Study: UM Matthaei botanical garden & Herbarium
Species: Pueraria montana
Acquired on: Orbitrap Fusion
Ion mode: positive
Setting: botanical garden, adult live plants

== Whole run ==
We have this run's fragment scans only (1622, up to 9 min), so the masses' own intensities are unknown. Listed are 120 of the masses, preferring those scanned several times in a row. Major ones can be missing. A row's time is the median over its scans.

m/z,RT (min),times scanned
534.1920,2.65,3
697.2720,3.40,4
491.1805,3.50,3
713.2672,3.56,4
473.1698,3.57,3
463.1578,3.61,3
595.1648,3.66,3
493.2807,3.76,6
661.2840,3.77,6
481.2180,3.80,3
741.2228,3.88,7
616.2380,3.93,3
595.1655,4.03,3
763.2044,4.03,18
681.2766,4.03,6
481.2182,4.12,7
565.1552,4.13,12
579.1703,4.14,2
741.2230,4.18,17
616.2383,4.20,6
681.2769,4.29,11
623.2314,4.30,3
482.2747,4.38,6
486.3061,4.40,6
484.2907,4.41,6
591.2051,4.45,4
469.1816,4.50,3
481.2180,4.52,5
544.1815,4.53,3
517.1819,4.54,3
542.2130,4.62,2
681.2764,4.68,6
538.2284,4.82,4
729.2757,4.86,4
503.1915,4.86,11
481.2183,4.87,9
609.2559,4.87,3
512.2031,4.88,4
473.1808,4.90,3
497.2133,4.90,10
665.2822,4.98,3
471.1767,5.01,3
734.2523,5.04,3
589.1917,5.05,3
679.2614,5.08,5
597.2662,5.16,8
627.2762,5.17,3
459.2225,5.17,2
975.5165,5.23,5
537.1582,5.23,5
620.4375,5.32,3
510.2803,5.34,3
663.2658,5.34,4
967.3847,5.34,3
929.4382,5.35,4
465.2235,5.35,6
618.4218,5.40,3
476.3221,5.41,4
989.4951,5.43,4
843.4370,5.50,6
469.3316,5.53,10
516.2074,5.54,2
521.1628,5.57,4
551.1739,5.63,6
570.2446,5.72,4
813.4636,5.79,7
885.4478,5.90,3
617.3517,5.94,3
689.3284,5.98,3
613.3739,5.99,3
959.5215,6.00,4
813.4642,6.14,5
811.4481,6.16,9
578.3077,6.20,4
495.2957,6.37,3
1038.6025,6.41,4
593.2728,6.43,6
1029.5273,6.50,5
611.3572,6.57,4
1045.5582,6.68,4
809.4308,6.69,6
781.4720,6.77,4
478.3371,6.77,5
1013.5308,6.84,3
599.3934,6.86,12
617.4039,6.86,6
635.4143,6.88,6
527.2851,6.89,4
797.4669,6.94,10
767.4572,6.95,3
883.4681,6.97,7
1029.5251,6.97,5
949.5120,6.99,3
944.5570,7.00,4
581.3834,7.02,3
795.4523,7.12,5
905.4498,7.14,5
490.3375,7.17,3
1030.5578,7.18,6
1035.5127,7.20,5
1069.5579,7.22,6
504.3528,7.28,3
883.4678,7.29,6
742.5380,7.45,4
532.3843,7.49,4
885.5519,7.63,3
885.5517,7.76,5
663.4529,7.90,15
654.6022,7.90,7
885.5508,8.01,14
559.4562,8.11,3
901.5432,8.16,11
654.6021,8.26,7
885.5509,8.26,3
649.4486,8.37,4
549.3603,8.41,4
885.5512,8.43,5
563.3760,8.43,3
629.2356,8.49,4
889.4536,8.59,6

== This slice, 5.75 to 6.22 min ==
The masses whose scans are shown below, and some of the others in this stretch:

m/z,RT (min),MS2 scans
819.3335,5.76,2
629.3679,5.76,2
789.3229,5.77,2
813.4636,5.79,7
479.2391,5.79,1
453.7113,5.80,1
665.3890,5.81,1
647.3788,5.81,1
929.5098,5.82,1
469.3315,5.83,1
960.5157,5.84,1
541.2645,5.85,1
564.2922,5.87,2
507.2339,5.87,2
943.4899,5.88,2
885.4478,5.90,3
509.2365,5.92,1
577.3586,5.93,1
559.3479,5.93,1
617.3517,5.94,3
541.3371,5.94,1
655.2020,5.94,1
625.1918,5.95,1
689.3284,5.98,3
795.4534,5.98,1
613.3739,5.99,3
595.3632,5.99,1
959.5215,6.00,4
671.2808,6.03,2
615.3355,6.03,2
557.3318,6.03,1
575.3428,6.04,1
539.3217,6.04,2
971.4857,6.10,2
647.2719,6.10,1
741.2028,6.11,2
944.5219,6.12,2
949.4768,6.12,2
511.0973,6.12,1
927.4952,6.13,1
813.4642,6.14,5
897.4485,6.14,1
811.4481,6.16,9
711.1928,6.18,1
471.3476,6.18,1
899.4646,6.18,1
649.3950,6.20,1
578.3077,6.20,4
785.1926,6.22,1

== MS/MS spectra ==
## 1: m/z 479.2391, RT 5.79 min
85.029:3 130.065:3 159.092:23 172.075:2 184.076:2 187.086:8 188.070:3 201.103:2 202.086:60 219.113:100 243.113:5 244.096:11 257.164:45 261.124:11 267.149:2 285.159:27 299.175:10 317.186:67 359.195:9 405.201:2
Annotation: Best ion formula, uncertain: C24H35N2O8+.
Assigned peaks: 159.092: C10H11N2+; 187.086: C11H11N2O+; 202.086: C12H12NO2+; 219.113: C12H15N2O2+; 243.113: C14H15N2O2+; 244.096: C14H14NO3+; 257.164: C16H21N2O+; 261.124: C14H17N2O3+; 285.159: C17H21N2O2+; 299.175: C18H23N2O2+; 317.186: C18H25N2O3+

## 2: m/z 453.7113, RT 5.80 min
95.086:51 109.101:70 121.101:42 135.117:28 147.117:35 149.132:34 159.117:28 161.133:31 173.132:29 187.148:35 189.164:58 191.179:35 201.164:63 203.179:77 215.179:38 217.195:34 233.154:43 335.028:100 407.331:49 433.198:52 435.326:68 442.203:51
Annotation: Low-mass fragments fit 173.132 C13H17+, 161.133 C12H17+, 159.117 C12H15+, 149.132 C11H17+, 147.117 C11H15+, 135.117 C10H15+, 121.101 C9H13+, 109.101 C8H13+, 95.086 C7H11+. No formula scored well. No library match.

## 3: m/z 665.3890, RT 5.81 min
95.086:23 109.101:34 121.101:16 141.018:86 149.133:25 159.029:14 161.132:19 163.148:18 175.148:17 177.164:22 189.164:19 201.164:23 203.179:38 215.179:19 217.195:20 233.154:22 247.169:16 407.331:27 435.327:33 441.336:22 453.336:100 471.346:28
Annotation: Ion C36H57O11+, likely [M+H]+ of C36H56O11; structure open.
Assigned peaks: 95.086: C7H11+; 109.101: C8H13+; 121.101: C9H13+; 141.018: C6H5O4+; 149.133: C11H17+; 159.029: C6H7O5+; 161.132: C12H17+; 163.148: C12H19+; 175.148: C13H19+; 177.164: C13H21+; 189.164: C14H21+; 201.164: C15H21+; 203.179: C15H23+; 215.179: C16H23+; 217.195: C16H25+; 233.154: C15H21O2+; 247.169: C16H23O2+; 407.331: C29H43O+; 435.327: C30H43O2+; 441.336: C29H45O3+; 453.336: C30H45O3+; 471.346: C30H47O4+

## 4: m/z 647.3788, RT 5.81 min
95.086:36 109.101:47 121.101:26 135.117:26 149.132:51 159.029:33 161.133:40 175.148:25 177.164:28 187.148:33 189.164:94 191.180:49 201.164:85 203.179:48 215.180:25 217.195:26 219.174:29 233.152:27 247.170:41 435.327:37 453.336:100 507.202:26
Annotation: Elutes with scan 3, and together they fit one molecule, C36H56O11, as [M+H]+ there and [M+H-H2O]+ here. That would make the ion C36H55O10+.
Assigned peaks: 95.086: C7H11+; 109.101: C8H13+; 121.101: C9H13+; 135.117: C10H15+; 149.132: C11H17+; 159.029: C6H7O5+; 161.133: C12H17+; 175.148: C13H19+; 177.164: C13H21+; 187.148: C14H19+; 189.164: C14H21+; 191.180: C14H23+; 201.164: C15H21+; 203.179: C15H23+; 215.180: C16H23+; 217.195: C16H25+; 219.174: C15H23O+; 247.170: C16H23O2+; 435.327: C30H43O2+; 453.336: C30H45O3+

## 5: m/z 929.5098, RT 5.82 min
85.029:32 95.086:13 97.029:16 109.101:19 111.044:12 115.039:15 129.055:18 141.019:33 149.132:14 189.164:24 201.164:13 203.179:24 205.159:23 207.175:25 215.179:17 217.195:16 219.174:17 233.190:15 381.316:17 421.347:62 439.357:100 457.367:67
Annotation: Ion C47H77O18+, likely [M+H]+ of C47H76O18; structure open. Likely class: Prenol lipids.
Ranked candidates for C47H76O18 [M+H]+: CC1OC(OC2C(OC3C(OC4CCC5(C)C(CCC6(C)C5CC=C5C7CC(C)(CO)CC(O)C7(C)CCC56C)C4(C)CO)OC(C(=O)O)C(O)C3O)OCC(O)C2O)C(O)C(O)C1O, p=0.28; CC1OC(OC2C(OC3C(OC4CCC5(C)C(CCC6(C)C5CC=C5C7CC(C)(C)C(O)C(O)C7(C)CCC56C)C4(C)CO)OC(C(=O)O)C(O)C3O)OCC(O)C2O)C(O)C(O)C1O, p=0.03; not listed, p=0.69
Assigned peaks: 85.029: C4H5O2+; 95.086: C7H11+; 97.029: C5H5O2+; 109.101: C8H13+; 111.044: C6H7O2+; 115.039: C5H7O3+; 129.055: C6H9O3+; 141.019: C6H5O4+; 149.132: C11H17+; 189.164: C14H21+; 201.164: C15H21+; 203.179: C15H23+; 205.159: C14H21O+; 207.175: C14H23O+; 215.179: C16H23+; 217.195: C16H25+; 219.174: C15H23O+; 233.190: C16H25O+; 381.316: C27H41O+; 421.347: C30H45O+; 439.357: C30H47O2+; 457.367: C30H49O3+

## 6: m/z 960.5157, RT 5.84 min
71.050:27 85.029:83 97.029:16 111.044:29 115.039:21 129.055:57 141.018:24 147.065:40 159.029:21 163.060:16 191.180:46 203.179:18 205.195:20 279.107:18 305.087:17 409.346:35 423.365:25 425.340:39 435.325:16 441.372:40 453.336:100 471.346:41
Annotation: Ion C47H78NO19+, likely [M+NH4]+ of C47H74O19; structure open.
Assigned peaks: 71.050: C4H7O+; 85.029: C4H5O2+; 97.029: C5H5O2+; 111.044: C6H7O2+; 115.039: C5H7O3+; 129.055: C6H9O3+; 141.018: C6H5O4+; 147.065: C6H11O4+; 159.029: C6H7O5+; 163.060: C6H11O5+; 191.180: C14H23+; 203.179: C15H23+; 205.195: C15H25+; 279.107: C11H19O8+; 305.087: C12H17O9+; 409.346: C29H45O+; 425.340: C29H45O2+; 435.325: C30H43O2+; 441.372: C30H49O2+; 453.336: C30H45O3+; 471.346: C30H47O4+

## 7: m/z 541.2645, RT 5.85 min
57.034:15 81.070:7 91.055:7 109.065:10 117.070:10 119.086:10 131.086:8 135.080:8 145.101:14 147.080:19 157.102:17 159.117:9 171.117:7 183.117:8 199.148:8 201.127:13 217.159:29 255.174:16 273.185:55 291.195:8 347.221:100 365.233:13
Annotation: Best ion formula, uncertain: C27H41O11+.
Assigned peaks: 57.034: C3H5O+; 81.070: C6H9+; 91.055: C7H7+; 109.065: C7H9O+; 117.070: C9H9+; 119.086: C9H11+; 131.086: C10H11+; 135.080: C9H11O+; 145.101: C11H13+; 147.080: C10H11O+; 157.102: C12H13+; 159.117: C12H15+; 171.117: C13H15+; 183.117: C14H15+; 199.148: C15H19+; 201.127: C14H17O+; 217.159: C15H21O+; 255.174: C18H23O+; 273.185: C18H25O2+; 291.195: C18H27O3+; 347.221: C21H31O4+; 365.233: C21H33O5+

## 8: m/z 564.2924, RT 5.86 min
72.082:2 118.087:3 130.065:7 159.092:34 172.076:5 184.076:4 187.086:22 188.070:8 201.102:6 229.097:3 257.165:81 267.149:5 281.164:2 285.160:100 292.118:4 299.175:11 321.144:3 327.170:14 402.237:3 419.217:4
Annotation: Low-mass fragments fit 159.092 C10H11N2+, 130.065 C9H8N+. No formula scored well. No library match.

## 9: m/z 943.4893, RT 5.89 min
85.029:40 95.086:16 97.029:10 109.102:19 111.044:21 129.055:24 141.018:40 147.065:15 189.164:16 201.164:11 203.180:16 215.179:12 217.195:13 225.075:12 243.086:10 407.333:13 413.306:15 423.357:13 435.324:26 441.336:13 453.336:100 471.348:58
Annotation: Appears at about the same time as scan 6, and together they fit one molecule, C47H74O19, as [M+NH4]+ there and [M+H]+ here. So this ion is probably C47H75O19+.
Assigned peaks: 85.029: C4H5O2+; 95.086: C7H11+; 97.029: C5H5O2+; 109.102: C8H13+; 111.044: C6H7O2+; 129.055: C6H9O3+; 141.018: C6H5O4+; 147.065: C6H11O4+; 189.164: C14H21+; 201.164: C15H21+; 203.180: C15H23+; 215.179: C16H23+; 217.195: C16H25+; 225.075: C11H13O5+; 243.086: C11H15O6+; 413.306: C27H41O3+; 435.324: C30H43O2+; 441.336: C29H45O3+; 453.336: C30H45O3+; 471.348: C30H47O4+

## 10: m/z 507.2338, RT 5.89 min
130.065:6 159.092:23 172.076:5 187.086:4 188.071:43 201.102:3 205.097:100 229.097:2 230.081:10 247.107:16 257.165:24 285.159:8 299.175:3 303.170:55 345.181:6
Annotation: Best ion formula, uncertain: C25H35N2O9+. Likely class: Carboxylic acids and derivatives.
Assigned peaks: 130.065: C9H8N+; 159.092: C10H11N2+; 172.076: C11H10NO+; 188.071: C11H10NO2+; 205.097: C11H13N2O2+; 230.081: C13H12NO3+; 247.107: C13H15N2O3+; 257.165: C16H21N2O+; 285.159: C17H21N2O2+; 303.170: C17H23N2O3+; 345.181: C19H25N2O4+

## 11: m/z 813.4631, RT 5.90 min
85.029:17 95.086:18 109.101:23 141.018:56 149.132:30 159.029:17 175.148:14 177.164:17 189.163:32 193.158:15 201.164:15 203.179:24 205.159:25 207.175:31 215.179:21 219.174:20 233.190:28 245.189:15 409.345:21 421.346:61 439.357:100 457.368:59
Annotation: Tentatively Kudzusaponin SA1, CC1(C)CC2C3=CCC4C5(C)CCC(OC6OC(C(=O)O)C(O)C(O)C6OC6OC(CO)C(O)C(O)C6O)C(C)(CO)C5CCC4(C)C3(C)CCC2(C)C(O)C1O or a related isomer (C42H68O15, [M+H]+).
Ranked candidates for C42H68O15 [M+H]+: Kudzusaponin SA1, CC1(C)CC2C3=CCC4C5(C)CCC(OC6OC(C(=O)O)C(O)C(O)C6OC6OC(CO)C(O)C(O)C6O)C(C)(CO)C5CCC4(C)C3(C)CCC2(C)C(O)C1O, p=0.16; not listed, p=0.84
Assigned peaks: 85.029: C4H5O2+; 95.086: C7H11+; 109.101: C8H13+; 141.018: C6H5O4+; 149.132: C11H17+; 159.029: C6H7O5+; 175.148: C13H19+; 177.164: C13H21+; 189.163: C14H21+; 193.158: C13H21O+; 201.164: C15H21+; 203.179: C15H23+; 205.159: C14H21O+; 207.175: C14H23O+; 215.179: C16H23+; 219.174: C15H23O+; 233.190: C16H25O+; 245.189: C17H25O+; 409.345: C29H45O+; 421.346: C30H45O+; 439.357: C30H47O2+; 457.368: C30H49O3+

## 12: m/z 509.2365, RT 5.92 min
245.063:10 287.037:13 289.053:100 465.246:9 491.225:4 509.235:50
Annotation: Ion C24H38NaO10+, likely [M+Na]+ of C24H38O10; structure open.
Assigned peaks: 245.063: C8H14NaO7+; 287.037: C9H12NaO9+; 289.053: C9H14NaO9+; 465.246: C23H38NaO8+ (CO2 lost); 491.225: C24H36NaO9+ (H2O lost); 509.235: C24H38NaO10+ precursor

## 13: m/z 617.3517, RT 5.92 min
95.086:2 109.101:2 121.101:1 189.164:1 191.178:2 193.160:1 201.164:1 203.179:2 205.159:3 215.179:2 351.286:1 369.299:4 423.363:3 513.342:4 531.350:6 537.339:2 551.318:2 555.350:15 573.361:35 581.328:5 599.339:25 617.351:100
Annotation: Ion C29H54NaO12+, likely [M+Na]+ of C29H54O12; structure open.
Assigned peaks: 95.086: C7H11+; 109.101: C8H13+; 191.178: C14H23+; 203.179: C15H23+; 205.159: C14H21O+; 215.179: C16H23+; 531.350: C26H52NaO9+ (C3H2O3 lost); 537.339: C28H50NaO8+ (CH4O4 lost); 555.350: C28H52NaO9+ (CH2O3 lost); 573.361: C28H54NaO10+ (CO2 lost); 599.339: C29H52NaO11+ (H2O lost); 617.351: C29H54NaO12+ precursor

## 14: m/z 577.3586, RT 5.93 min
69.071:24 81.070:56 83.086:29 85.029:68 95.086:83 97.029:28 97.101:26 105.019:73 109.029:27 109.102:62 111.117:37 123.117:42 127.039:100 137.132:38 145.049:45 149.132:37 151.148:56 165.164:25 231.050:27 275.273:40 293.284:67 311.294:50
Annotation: Best ion formula, uncertain: C29H53O11+. This ion alone may not settle the call.
Assigned peaks: 69.071: C5H9+; 81.070: C6H9+; 83.086: C6H11+; 85.029: C4H5O2+; 95.086: C7H11+; 97.029: C5H5O2+; 97.101: C7H13+; 105.019: C3H5O4+; 109.029: C6H5O2+; 109.102: C8H13+; 111.117: C8H15+; 123.117: C9H15+; 127.039: C6H7O3+; 137.132: C10H17+; 145.049: C6H9O4+; 149.132: C11H17+; 151.148: C11H19+; 165.164: C12H21+; 231.050: C9H11O7+; 275.273: C20H35+; 293.284: C20H37O+; 311.294: C20H39O2+

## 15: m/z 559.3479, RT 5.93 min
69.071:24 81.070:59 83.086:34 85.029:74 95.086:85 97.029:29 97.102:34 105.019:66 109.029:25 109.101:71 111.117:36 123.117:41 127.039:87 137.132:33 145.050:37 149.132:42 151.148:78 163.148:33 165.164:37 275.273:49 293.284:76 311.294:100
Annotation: Best ion formula, uncertain: C29H51O10+.
Assigned peaks: 69.071: C5H9+; 81.070: C6H9+; 83.086: C6H11+; 85.029: C4H5O2+; 95.086: C7H11+; 97.029: C5H5O2+; 97.102: C7H13+; 105.019: C3H5O4+; 109.029: C6H5O2+; 109.101: C8H13+; 111.117: C8H15+; 123.117: C9H15+; 127.039: C6H7O3+; 137.132: C10H17+; 145.050: C6H9O4+; 149.132: C11H17+; 151.148: C11H19+; 163.148: C12H19+; 165.164: C12H21+; 275.273: C20H35+; 293.284: C20H37O+; 311.294: C20H39O2+

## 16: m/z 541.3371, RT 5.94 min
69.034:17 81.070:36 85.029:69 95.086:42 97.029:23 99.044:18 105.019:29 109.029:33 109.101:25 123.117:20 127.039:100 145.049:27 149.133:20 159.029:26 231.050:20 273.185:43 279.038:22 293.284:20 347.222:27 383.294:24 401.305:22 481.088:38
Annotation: The ion is C29H49O9+.
Assigned peaks: 69.034: C4H5O+; 81.070: C6H9+; 85.029: C4H5O2+; 95.086: C7H11+; 97.029: C5H5O2+; 99.044: C5H7O2+; 105.019: C3H5O4+; 109.029: C6H5O2+; 109.101: C8H13+; 123.117: C9H15+; 127.039: C6H7O3+; 145.049: C6H9O4+; 149.133: C11H17+; 159.029: C6H7O5+; 231.050: C9H11O7+; 273.185: C18H25O2+; 293.284: C20H37O+; 347.222: C21H31O4+; 383.294: C26H39O2+; 401.305: C26H41O3+

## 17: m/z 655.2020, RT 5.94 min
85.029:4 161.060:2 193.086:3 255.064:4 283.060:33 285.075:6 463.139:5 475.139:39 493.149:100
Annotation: Ion C33H35O14+, likely [M+H]+ of C33H34O14; structure open. Likely class: Isoflavonoids.
Ranked candidates for C33H34O14 [M+H]+: COc1ccc(-c2coc3c4c(ccc3c2=O)OC(c2cc(OC)c(O)c(OC)c2)C(COC2OC(CO)C(O)C(O)C2O)O4)cc1 (in silico), p=0.11; COc1ccc(-c2coc3c4c(ccc3c2=O)OC(c2cc(OC)c(OC3OC(CO)C(O)C(O)C3O)c(OC)c2)C(CO)O4)cc1 (in silico), p=0.06; not listed, p=0.83
Assigned peaks: 85.029: C4H5O2+; 283.060: C16H11O5+; 285.075: C16H13O5+; 463.139: C26H23O8+; 475.139: C27H23O8+; 493.149: C27H25O9+

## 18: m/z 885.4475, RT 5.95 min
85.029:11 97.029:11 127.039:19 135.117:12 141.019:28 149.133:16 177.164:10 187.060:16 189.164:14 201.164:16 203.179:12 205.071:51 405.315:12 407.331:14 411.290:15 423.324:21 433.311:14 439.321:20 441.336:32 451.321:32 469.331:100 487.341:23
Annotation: Ion C44H69O18+, likely [M+H]+ of C44H68O18; structure open.
Assigned peaks: 85.029: C4H5O2+; 97.029: C5H5O2+; 127.039: C6H7O3+; 135.117: C10H15+; 141.019: C6H5O4+; 149.133: C11H17+; 177.164: C13H21+; 187.060: C8H11O5+; 189.164: C14H21+; 201.164: C15H21+; 203.179: C15H23+; 205.071: C8H13O6+; 405.315: C29H41O+; 407.331: C29H43O+; 411.290: C27H39O3+; 423.324: C29H43O2+; 433.311: C30H41O2+; 439.321: C29H43O3+; 441.336: C29H45O3+; 451.321: C30H43O3+; 469.331: C30H45O4+; 487.341: C30H47O5+

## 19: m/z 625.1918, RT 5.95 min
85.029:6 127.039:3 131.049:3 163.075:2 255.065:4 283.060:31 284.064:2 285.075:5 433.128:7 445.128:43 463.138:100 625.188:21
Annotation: Ion C32H33O13+, likely [M+H]+ of C32H32O13; structure open. Likely class: Isoflavonoids.
Ranked candidates for C32H32O13 [M+H]+: COc1ccc(-c2coc3c4c(ccc3c2=O)OC(c2ccc(O)c(OC)c2)C(COC2OC(CO)C(O)C(O)C2O)O4)cc1 (in silico), p=0.15; not listed, p=0.85
Assigned peaks: 85.029: C4H5O2+; 255.065: C15H11O4+; 283.060: C16H11O5+; 285.075: C16H13O5+; 433.128: C25H21O7+; 445.128: C26H21O7+; 463.138: C26H23O8+; 625.188: C32H33O13+ precursor

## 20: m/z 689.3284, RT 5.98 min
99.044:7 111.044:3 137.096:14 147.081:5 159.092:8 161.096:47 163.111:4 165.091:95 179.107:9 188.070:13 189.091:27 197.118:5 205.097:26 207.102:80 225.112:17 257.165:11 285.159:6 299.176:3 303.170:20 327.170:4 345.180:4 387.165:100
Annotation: Low-mass fragments fit 159.092 C10H11N2+, 137.096 C9H13O+, 99.044 C5H7O2+. Tentative formulas, best first: C35H49N2O12+, score 0.23. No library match.

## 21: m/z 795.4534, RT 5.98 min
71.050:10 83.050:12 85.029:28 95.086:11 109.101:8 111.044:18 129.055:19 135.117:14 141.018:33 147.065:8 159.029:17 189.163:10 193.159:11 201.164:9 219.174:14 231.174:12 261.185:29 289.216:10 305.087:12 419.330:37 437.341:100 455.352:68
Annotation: Ion C42H67O14+, likely [M+H]+ of C42H66O14; structure open. Likely class: Prenol lipids.
Assigned peaks: 71.050: C4H7O+; 83.050: C5H7O+; 85.029: C4H5O2+; 95.086: C7H11+; 109.101: C8H13+; 111.044: C6H7O2+; 129.055: C6H9O3+; 135.117: C10H15+; 141.018: C6H5O4+; 147.065: C6H11O4+; 159.029: C6H7O5+; 189.163: C14H21+; 193.159: C13H21O+; 201.164: C15H21+; 219.174: C15H23O+; 231.174: C16H23O+; 261.185: C17H25O2+; 289.216: C19H29O2+; 305.087: C12H17O9+; 419.330: C30H43O+; 437.341: C30H45O2+; 455.352: C30H47O3+

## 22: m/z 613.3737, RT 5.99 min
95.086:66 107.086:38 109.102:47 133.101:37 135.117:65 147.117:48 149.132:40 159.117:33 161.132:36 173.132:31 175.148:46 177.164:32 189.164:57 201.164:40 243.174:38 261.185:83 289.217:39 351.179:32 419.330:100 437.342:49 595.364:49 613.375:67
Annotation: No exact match. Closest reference: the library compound, CC(=O)OCC1(C)C(OC(C)=O)CCC2(C)CC3CCC4C(=CC(=O)C5C(C)(C)C(OC(C)=O)CCC45C)CC3(C)CC21 ([M+H]+ 599.3942), shifted by +13.9793 (+O -H2). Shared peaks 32, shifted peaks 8. Formula C36H52O8, [M+H]+. Likely change: CH2 oxidized to a carbonyl. The formula is firmer than the structure.
Assigned peaks: 95.086: C7H11+; 107.086: C8H11+; 109.102: C8H13+; 133.101: C10H13+; 135.117: C10H15+; 147.117: C11H15+; 149.132: C11H17+; 159.117: C12H15+; 161.132: C12H17+; 173.132: C13H17+; 175.148: C13H19+; 177.164: C13H21+; 189.164: C14H21+; 201.164: C15H21+; 243.174: C17H23O+; 261.185: C17H25O2+; 419.330: C30H43O+; 437.342: C30H45O2+; 595.364: C36H51O7+ (H2O lost); 613.375: C36H53O8+ precursor

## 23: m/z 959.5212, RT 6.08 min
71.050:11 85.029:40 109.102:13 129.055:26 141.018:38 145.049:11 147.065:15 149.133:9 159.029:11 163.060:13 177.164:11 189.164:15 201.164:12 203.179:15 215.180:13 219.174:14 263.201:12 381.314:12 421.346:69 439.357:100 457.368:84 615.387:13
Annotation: Ion C48H79O19+, likely [M+H]+ of C48H78O19; structure open.
Ranked candidates for C48H78O19 [M+H]+: CC1OC(OC2C(OC3C(OC4CCC5(C)C(CCC6(C)C5CC=C5C7CC(C)(CO)CC(O)C7(C)CCC56C)C4(C)CO)OC(C(=O)O)C(O)C3O)OC(CO)C(O)C2O)C(O)C(O)C1O, p=0.20; soyasaponin A3, CC1OC(OC2C(OC3C(OC4CCC5(C)C(CCC6(C)C5CC=C5C7CC(C)(C)C(O)C(O)C7(C)CCC56C)C4(C)CO)OC(C(=O)O)C(O)C3O)OC(CO)C(O)C2O)C(O)C(O)C1O, p=0.10; not listed, p=0.70
Assigned peaks: 71.050: C4H7O+; 85.029: C4H5O2+; 109.102: C8H13+; 129.055: C6H9O3+; 141.018: C6H5O4+; 145.049: C6H9O4+; 147.065: C6H11O4+; 149.133: C11H17+; 159.029: C6H7O5+; 163.060: C6H11O5+; 177.164: C13H21+; 189.164: C14H21+; 201.164: C15H21+; 203.179: C15H23+; 215.180: C16H23+; 219.174: C15H23O+; 263.201: C17H27O2+; 381.314: C27H41O+; 421.346: C30H45O+; 439.357: C30H47O2+; 457.368: C30H49O3+; 615.387: C36H55O8+

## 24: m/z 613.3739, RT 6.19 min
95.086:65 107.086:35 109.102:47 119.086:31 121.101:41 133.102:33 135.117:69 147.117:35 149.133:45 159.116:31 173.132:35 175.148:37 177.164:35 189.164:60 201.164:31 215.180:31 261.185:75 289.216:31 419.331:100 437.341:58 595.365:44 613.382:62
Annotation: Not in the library, but it fragments like a known compound (CC(=O)OCC1(C)C(OC(C)=O)CCC2(C)CC3CCC4C(=CC(=O)C5C(C)(C)C(OC(C)=O)CCC45C)CC3(C)CC21) offset by +13.9793 = +O -H2. 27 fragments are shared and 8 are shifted. Ion C36H53O8+, neutral C36H52O8. Probably CH2 oxidized to a carbonyl; the site is not known. Treat the relationship as a lead only.
Assigned peaks: 95.086: C7H11+; 107.086: C8H11+; 109.102: C8H13+; 119.086: C9H11+; 121.101: C9H13+; 133.102: C10H13+; 135.117: C10H15+; 147.117: C11H15+; 149.133: C11H17+; 159.116: C12H15+; 173.132: C13H17+; 175.148: C13H19+; 177.164: C13H21+; 189.164: C14H21+; 201.164: C15H21+; 215.180: C16H23+; 261.185: C17H25O2+; 419.331: C30H43O+; 437.341: C30H45O2+; 595.365: C36H51O7+ (H2O lost)

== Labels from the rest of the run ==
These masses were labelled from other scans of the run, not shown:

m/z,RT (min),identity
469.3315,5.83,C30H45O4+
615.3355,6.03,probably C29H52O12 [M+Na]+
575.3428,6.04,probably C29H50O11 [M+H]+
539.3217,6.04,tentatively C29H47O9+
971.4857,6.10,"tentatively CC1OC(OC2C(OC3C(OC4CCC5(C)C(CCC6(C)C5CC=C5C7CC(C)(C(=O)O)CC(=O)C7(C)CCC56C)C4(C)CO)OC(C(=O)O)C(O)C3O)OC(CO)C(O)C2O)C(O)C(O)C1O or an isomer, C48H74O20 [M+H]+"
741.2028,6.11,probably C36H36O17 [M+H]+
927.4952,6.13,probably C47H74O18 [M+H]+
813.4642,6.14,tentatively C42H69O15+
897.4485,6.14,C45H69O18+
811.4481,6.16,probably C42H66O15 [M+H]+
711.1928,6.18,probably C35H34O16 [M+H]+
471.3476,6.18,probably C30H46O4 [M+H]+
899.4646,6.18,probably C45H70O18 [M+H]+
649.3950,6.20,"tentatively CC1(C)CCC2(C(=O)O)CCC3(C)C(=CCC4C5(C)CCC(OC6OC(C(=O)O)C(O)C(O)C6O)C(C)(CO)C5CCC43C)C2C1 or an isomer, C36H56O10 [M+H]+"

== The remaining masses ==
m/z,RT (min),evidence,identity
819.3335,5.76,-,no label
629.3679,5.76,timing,probably [M+H-2H2O]+ of the molecule that gives 665.3890 (C36H56O11)
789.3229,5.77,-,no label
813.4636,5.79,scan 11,"tentatively Kudzusaponin SA1 or an isomer, C42H68O15 [M+H]+"
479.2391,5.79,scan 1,tentatively C24H35N2O8+
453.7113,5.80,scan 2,no label
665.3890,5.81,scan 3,probably C36H56O11 [M+H]+
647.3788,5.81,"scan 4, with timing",probably [M+H-H2O]+ of the molecule that gives 665.3890 (C36H56O11)
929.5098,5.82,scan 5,probably C47H76O18 [M+H]+
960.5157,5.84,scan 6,probably C47H74O19 [M+NH4]+
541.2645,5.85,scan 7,tentatively C27H41O11+
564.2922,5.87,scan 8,no label
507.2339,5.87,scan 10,tentatively C25H35N2O9+
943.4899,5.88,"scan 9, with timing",probably [M+H]+ of the molecule that gives 960.5157 (C47H74O19)
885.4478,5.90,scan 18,probably C44H68O18 [M+H]+
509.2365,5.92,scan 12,probably C24H38O10 [M+Na]+
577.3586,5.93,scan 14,tentatively C29H53O11+
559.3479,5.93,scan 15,tentatively C29H51O10+
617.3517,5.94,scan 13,probably C29H54O12 [M+Na]+
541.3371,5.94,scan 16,C29H49O9+
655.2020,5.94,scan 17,probably C33H34O14 [M+H]+
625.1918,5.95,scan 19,probably C32H32O13 [M+H]+
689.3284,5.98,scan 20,no label
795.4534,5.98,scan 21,probably C42H66O14 [M+H]+
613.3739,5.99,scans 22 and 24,probably C36H52O8 [M+H]+
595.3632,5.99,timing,probably [M+H-H2O]+ of the molecule that gives 613.3739 (C36H52O8)
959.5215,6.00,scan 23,probably C48H78O19 [M+H]+
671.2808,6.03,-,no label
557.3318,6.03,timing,probably [M+H-H2O]+ of the molecule that gives 575.3428 (C29H50O11)
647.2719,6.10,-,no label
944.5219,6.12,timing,probably [M+NH4]+ of the molecule that gives 927.4952 (C47H74O18)
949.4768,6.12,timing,probably [M+Na]+ of the molecule that gives 927.4952 (C47H74O18)
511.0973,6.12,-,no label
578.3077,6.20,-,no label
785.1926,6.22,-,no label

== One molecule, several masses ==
- At 5.81 min, 3 masses probably come from one molecule, C36H56O11: 665.3890 [M+H]+, 647.3788 [M+H-H2O]+ and 629.3679 [M+H-2H2O]+.
- At 5.84 min, 2 masses probably come from one molecule, C47H74O19: 960.5157 [M+NH4]+ and 943.4899 [M+H]+.
- At 5.99 min, 2 masses probably come from one molecule, C36H52O8: 613.3739 [M+H]+ and 595.3632 [M+H-H2O]+.
- At 6.04 min, 2 masses probably come from one molecule, C29H50O11: 575.3428 [M+H]+ and 557.3318 [M+H-H2O]+.
- At 6.13 min, 3 masses probably come from one molecule, C47H74O18: 927.4952 [M+H]+, 949.4768 [M+Na]+ and 944.5219 [M+NH4]+.